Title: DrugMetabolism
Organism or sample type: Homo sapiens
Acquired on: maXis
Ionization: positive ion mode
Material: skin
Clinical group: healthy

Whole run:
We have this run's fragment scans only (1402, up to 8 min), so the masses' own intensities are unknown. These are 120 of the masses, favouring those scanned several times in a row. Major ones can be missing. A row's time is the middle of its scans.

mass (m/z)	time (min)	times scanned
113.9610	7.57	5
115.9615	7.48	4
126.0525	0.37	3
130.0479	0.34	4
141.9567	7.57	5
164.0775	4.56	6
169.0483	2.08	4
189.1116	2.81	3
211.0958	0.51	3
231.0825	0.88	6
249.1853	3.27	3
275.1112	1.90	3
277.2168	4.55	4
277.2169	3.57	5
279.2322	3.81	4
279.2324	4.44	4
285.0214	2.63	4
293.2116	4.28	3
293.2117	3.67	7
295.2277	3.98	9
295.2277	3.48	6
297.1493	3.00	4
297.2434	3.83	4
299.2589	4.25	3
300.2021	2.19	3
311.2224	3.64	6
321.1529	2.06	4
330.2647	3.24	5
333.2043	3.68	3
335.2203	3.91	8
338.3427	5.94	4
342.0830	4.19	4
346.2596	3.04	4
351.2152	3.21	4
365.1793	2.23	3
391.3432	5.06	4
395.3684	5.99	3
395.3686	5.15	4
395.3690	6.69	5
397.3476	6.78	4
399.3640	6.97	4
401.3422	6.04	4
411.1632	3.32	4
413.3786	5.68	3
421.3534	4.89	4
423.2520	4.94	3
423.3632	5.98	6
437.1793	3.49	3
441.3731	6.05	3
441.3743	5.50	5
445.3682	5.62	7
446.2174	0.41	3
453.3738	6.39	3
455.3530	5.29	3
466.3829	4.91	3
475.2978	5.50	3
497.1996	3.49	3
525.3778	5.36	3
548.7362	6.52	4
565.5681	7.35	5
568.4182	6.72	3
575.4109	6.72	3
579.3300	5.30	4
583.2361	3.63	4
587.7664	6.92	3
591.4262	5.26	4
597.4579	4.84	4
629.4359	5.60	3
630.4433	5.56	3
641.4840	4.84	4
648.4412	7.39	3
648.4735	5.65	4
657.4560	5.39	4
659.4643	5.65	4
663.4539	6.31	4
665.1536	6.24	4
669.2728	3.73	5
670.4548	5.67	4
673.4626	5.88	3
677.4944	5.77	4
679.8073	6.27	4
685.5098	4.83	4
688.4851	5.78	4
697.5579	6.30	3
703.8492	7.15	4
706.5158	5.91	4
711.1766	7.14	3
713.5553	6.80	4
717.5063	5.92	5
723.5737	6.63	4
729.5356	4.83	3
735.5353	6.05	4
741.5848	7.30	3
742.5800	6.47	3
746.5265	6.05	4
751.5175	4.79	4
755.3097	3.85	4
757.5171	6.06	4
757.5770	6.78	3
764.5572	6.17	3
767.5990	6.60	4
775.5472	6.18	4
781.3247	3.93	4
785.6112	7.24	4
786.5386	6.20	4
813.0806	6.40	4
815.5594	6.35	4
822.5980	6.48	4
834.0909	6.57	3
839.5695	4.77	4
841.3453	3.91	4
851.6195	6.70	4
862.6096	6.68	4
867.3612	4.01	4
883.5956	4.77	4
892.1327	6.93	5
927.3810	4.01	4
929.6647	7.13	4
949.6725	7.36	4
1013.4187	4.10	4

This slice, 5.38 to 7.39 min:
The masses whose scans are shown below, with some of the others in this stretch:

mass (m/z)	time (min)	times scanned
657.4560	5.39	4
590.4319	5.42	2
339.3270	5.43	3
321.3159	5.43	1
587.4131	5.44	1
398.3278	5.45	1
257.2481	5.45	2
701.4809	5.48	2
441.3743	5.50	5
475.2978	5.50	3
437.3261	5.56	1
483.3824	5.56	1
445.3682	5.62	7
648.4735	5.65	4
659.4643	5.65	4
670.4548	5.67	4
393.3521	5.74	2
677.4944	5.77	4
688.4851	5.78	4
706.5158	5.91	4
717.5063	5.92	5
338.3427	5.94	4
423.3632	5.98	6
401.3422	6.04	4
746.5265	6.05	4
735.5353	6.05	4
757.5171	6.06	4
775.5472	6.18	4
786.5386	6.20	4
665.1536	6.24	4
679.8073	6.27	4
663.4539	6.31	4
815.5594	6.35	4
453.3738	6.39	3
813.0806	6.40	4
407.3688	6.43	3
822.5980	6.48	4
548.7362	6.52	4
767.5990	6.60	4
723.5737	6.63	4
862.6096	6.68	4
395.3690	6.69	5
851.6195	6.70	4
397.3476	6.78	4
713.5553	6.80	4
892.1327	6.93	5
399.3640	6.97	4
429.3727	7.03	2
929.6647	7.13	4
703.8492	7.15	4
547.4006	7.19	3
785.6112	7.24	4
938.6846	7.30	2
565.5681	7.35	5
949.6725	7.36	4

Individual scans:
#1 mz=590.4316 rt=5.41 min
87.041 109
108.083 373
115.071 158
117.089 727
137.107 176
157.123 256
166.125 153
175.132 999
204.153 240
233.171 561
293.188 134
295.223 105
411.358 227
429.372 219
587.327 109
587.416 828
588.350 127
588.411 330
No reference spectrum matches. Formula: undetermined. By mass alone: 157.123 C9H17O2+, 137.107 C8H13N2+.

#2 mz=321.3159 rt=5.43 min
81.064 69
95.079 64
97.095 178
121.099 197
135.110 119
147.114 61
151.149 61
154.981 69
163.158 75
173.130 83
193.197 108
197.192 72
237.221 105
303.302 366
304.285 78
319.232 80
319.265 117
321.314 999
Tentative composition C22H41O+. A better scan would help confirm this.

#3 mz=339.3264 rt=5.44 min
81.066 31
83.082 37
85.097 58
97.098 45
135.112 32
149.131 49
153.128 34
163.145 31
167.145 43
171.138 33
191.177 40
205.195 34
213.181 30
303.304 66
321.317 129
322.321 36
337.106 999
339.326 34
Tentative composition C22H43O2+. Much of the strong signal is not assigned to this ion.

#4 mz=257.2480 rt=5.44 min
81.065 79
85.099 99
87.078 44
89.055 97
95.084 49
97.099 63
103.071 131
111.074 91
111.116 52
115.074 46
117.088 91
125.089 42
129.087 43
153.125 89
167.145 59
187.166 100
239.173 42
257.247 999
Tentative composition C16H33O2+.

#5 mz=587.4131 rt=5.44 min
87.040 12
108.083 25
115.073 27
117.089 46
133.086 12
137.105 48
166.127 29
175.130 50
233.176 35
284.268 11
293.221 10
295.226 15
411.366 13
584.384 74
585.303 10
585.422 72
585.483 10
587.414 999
Tentative composition C30H60NaO9+. A better scan would help confirm this.

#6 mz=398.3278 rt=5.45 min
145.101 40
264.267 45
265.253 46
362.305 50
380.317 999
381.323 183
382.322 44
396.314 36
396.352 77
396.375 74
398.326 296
Ion formula C23H44NO4+; adduct and structure open.
Peak assignments: 398.326 C23H44NO4+ precursor; 380.317 C23H42NO3+ (loss of H2O); 362.305 C23H40NO2+ (loss of 2 H2O); 265.253 C18H33O+; 264.267 C18H34N+

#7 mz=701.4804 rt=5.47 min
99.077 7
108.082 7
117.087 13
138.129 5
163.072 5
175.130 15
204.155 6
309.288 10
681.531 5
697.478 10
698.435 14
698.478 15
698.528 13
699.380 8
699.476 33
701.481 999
Tentative composition C36H70NaO11+. A better scan would help confirm this.

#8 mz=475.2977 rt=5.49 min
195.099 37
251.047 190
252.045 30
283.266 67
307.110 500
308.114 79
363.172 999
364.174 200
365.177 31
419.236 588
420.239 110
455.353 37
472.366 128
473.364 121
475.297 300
Tentatively bis(2,4-ditert-butylphenyl) hydrogen phosphate, CC(C)(C)c1ccc(OP(=O)(O)Oc2ccc(C(C)(C)C)cc2C(C)(C)C)c(C(C)(C)C)c1 (C28H43O4P, [M+H]+). Likely class: Organic phosphoric acids and derivatives.
Peak assignments: 475.297 C28H44O4P+ precursor; 419.236 C24H36O4P+ (loss of C4H8); 363.172 C20H28O4P+; 307.110 C16H20O4P+
Chance of each structure for C28H43O4P [M+H]+: 0.55 bis(2,4-ditert-butylphenyl) hydrogen phosphate, CC(C)(C)c1ccc(OP(=O)(O)Oc2ccc(C(C)(C)C)cc2C(C)(C)C)c(C(C)(C)C)c1; 0.45 none of these

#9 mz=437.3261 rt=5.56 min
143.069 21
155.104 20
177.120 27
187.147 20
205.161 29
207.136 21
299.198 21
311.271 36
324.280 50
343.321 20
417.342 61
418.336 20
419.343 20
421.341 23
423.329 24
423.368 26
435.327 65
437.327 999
Tentative composition C24H46NaO5+. Another ion of the same compound would help confirm this.

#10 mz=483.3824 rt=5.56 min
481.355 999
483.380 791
Tentative composition C30H52NaO3+. A better scan would help confirm this.

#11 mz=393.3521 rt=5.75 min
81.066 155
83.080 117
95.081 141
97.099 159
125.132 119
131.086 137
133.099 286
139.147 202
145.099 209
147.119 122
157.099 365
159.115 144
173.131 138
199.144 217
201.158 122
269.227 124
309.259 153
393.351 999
Ion formula C29H45+; adduct and structure open.
Peak assignments: 393.351 C29H45+ precursor; 309.259 C23H33+ (loss of C6H12); 269.227 C20H29+; 173.131 C13H17+; 159.115 C12H15+; 157.099 C12H13+; 145.099 C11H13+; 139.147 C10H19+; 131.086 C10H11+; 125.132 C9H17+

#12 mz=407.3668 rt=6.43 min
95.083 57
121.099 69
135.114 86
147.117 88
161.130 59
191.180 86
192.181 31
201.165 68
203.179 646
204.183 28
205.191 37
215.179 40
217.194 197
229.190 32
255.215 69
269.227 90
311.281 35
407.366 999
Ion formula C30H47+; adduct and structure open.
Peak assignments: 407.366 C30H47+ precursor; 269.227 C20H29+; 217.194 C16H25+; 215.179 C16H23+; 203.179 C15H23+; 201.165 C15H21+; 191.180 C14H23+; 161.130 C12H17+; 147.117 C11H15+; 121.099 C9H13+

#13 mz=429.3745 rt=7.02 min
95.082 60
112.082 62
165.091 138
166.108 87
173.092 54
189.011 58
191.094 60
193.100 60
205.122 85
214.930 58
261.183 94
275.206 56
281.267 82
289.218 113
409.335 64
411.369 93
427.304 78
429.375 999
Ion formula C29H49O2+; adduct and structure open. A better scan would help confirm this.

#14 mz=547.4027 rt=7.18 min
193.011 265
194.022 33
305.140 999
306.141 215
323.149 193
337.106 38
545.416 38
Likely formula C33H54O6 ([M+H]+, ion C33H55O6+). A better scan would help confirm this.
Peak assignments: 323.149 C17H23O6+; 305.140 C17H21O5+; 193.011 C9H5O5+
Chance of each structure for C33H54O6 [M+H]+: 0.28 Tris(2-ethylhexyl)trimellitate, CCCCC(CC)COC(=O)c1ccc(C(=O)OCC(CC)CCCC)c(C(=O)OCC(CC)CCCC)c1; 0.16 trioctyl benzene-1,2,4-tricarboxylate, CCCCCCCCOC(=O)c1ccc(C(=O)OCCCCCCCC)c(C(=O)OCCCCCCCC)c1; 0.03 trioctan-2-yl benzene-1,2,4-tricarboxylate, CCCCCCC(C)OC(=O)c1ccc(C(=O)OC(C)CCCCCC)c(C(=O)OC(C)CCCCCC)c1; 0.53 none of these

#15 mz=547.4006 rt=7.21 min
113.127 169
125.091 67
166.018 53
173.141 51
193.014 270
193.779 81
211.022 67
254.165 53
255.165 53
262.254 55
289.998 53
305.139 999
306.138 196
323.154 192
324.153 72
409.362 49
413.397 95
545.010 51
Likely formula C33H54O6 ([M+H]+, ion C33H55O6+).
Peak assignments: 409.362 C26H49O3+; 305.139 C17H21O5+; 211.022 C9H7O6+; 193.014 C9H5O5+

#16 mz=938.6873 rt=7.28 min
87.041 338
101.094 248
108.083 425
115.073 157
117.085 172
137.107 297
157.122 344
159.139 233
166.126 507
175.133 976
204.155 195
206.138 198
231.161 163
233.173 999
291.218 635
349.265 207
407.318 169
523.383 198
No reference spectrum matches. Formula: undetermined. By mass alone: 159.139 C9H19O2+, 137.107 C8H13N2+.

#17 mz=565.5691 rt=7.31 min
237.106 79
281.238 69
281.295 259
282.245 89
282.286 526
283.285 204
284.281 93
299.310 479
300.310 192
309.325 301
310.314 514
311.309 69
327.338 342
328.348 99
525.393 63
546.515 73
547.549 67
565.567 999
Ion formula C36H73N2O2+; adduct and structure open. A better scan would help confirm this.

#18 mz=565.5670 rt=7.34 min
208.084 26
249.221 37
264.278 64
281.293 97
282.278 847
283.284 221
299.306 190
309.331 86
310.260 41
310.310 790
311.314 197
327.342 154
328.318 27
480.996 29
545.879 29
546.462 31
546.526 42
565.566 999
[M+H]+ of C36H72N2O2; probably N-[2-(hexadecanoylamino)ethyl]octadecanamide, CCCCCCCCCCCCCCCCCC(=O)NCCNC(=O)CCCCCCCCCCCCCCC or a near isomer.
Peak assignments: 565.566 C36H73N2O2+ precursor; 310.310 C20H40NO+; 299.306 C18H39N2O+; 282.278 C18H36NO+; 281.293 C18H37N2+; 249.221 C17H29O+

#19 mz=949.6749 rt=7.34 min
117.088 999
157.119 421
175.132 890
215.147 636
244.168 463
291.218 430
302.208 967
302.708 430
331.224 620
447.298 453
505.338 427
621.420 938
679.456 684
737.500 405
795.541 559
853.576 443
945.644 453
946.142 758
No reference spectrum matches. Formula: undetermined.

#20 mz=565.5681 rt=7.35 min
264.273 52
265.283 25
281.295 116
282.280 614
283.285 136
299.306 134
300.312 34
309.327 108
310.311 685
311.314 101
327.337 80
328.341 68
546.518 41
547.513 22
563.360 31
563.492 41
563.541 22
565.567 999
[M+H]+ of C36H72N2O2; probably N-[2-(hexadecanoylamino)ethyl]octadecanamide, CCCCCCCCCCCCCCCCCC(=O)NCCNC(=O)CCCCCCCCCCCCCCC or a near isomer.
Peak assignments: 565.567 C36H73N2O2+ precursor; 327.337 C20H43N2O+; 310.311 C20H40NO+; 309.327 C20H41N2+; 299.306 C18H39N2O+; 282.280 C18H36NO+; 281.295 C18H37N2+

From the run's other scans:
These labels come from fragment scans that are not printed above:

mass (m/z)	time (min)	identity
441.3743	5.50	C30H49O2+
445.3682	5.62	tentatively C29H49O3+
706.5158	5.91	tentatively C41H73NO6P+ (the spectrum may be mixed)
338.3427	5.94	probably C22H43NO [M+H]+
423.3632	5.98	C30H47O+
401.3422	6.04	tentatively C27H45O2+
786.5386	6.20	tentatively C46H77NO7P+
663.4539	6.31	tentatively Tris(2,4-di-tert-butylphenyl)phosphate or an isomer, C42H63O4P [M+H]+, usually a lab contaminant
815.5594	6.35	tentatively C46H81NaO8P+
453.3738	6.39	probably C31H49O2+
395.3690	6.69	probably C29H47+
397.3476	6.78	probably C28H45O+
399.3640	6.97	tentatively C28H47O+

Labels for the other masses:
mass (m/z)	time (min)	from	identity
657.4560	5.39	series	likely a PEG-type polymer or detergent, in a series 44.026 Da apart in neutral mass
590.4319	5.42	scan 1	unknown
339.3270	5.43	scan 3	tentatively C22H43O2+ (the spectrum may be mixed)
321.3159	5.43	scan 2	tentatively C22H41O+
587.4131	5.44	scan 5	tentatively C30H60NaO9+
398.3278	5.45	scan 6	C23H44NO4+
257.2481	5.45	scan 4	tentatively C16H33O2+
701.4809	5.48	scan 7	tentatively C36H70NaO11+, in a PEG-type series, so probably a contaminant
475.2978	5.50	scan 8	tentatively bis(2,4-ditert-butylphenyl) hydrogen phosphate, C28H43O4P [M+H]+, usually a lab contaminant
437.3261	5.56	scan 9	tentatively C24H46NaO5+, in a PEG-type series, so probably a contaminant
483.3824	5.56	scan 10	tentatively C30H52NaO3+
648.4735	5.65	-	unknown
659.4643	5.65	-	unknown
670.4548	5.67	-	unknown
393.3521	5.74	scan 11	C29H45+
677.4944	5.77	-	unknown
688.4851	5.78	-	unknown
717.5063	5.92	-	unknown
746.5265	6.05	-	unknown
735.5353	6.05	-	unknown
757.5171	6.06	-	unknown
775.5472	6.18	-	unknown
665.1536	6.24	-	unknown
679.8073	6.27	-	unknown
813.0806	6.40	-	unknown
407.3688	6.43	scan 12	C30H47+
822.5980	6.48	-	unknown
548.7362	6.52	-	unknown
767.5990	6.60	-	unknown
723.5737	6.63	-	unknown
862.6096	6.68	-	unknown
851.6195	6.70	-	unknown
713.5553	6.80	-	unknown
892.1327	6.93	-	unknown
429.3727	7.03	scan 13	probably C29H49O2+
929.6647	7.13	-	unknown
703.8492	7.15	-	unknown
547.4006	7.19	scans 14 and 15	probably C33H54O6 [M+H]+
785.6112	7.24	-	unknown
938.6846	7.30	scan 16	unknown
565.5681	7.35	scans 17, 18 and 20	likely N-[2-(hexadecanoylamino)ethyl]octadecanamide or an isomer, C36H72N2O2 [M+H]+, usually a lab contaminant
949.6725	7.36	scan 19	unknown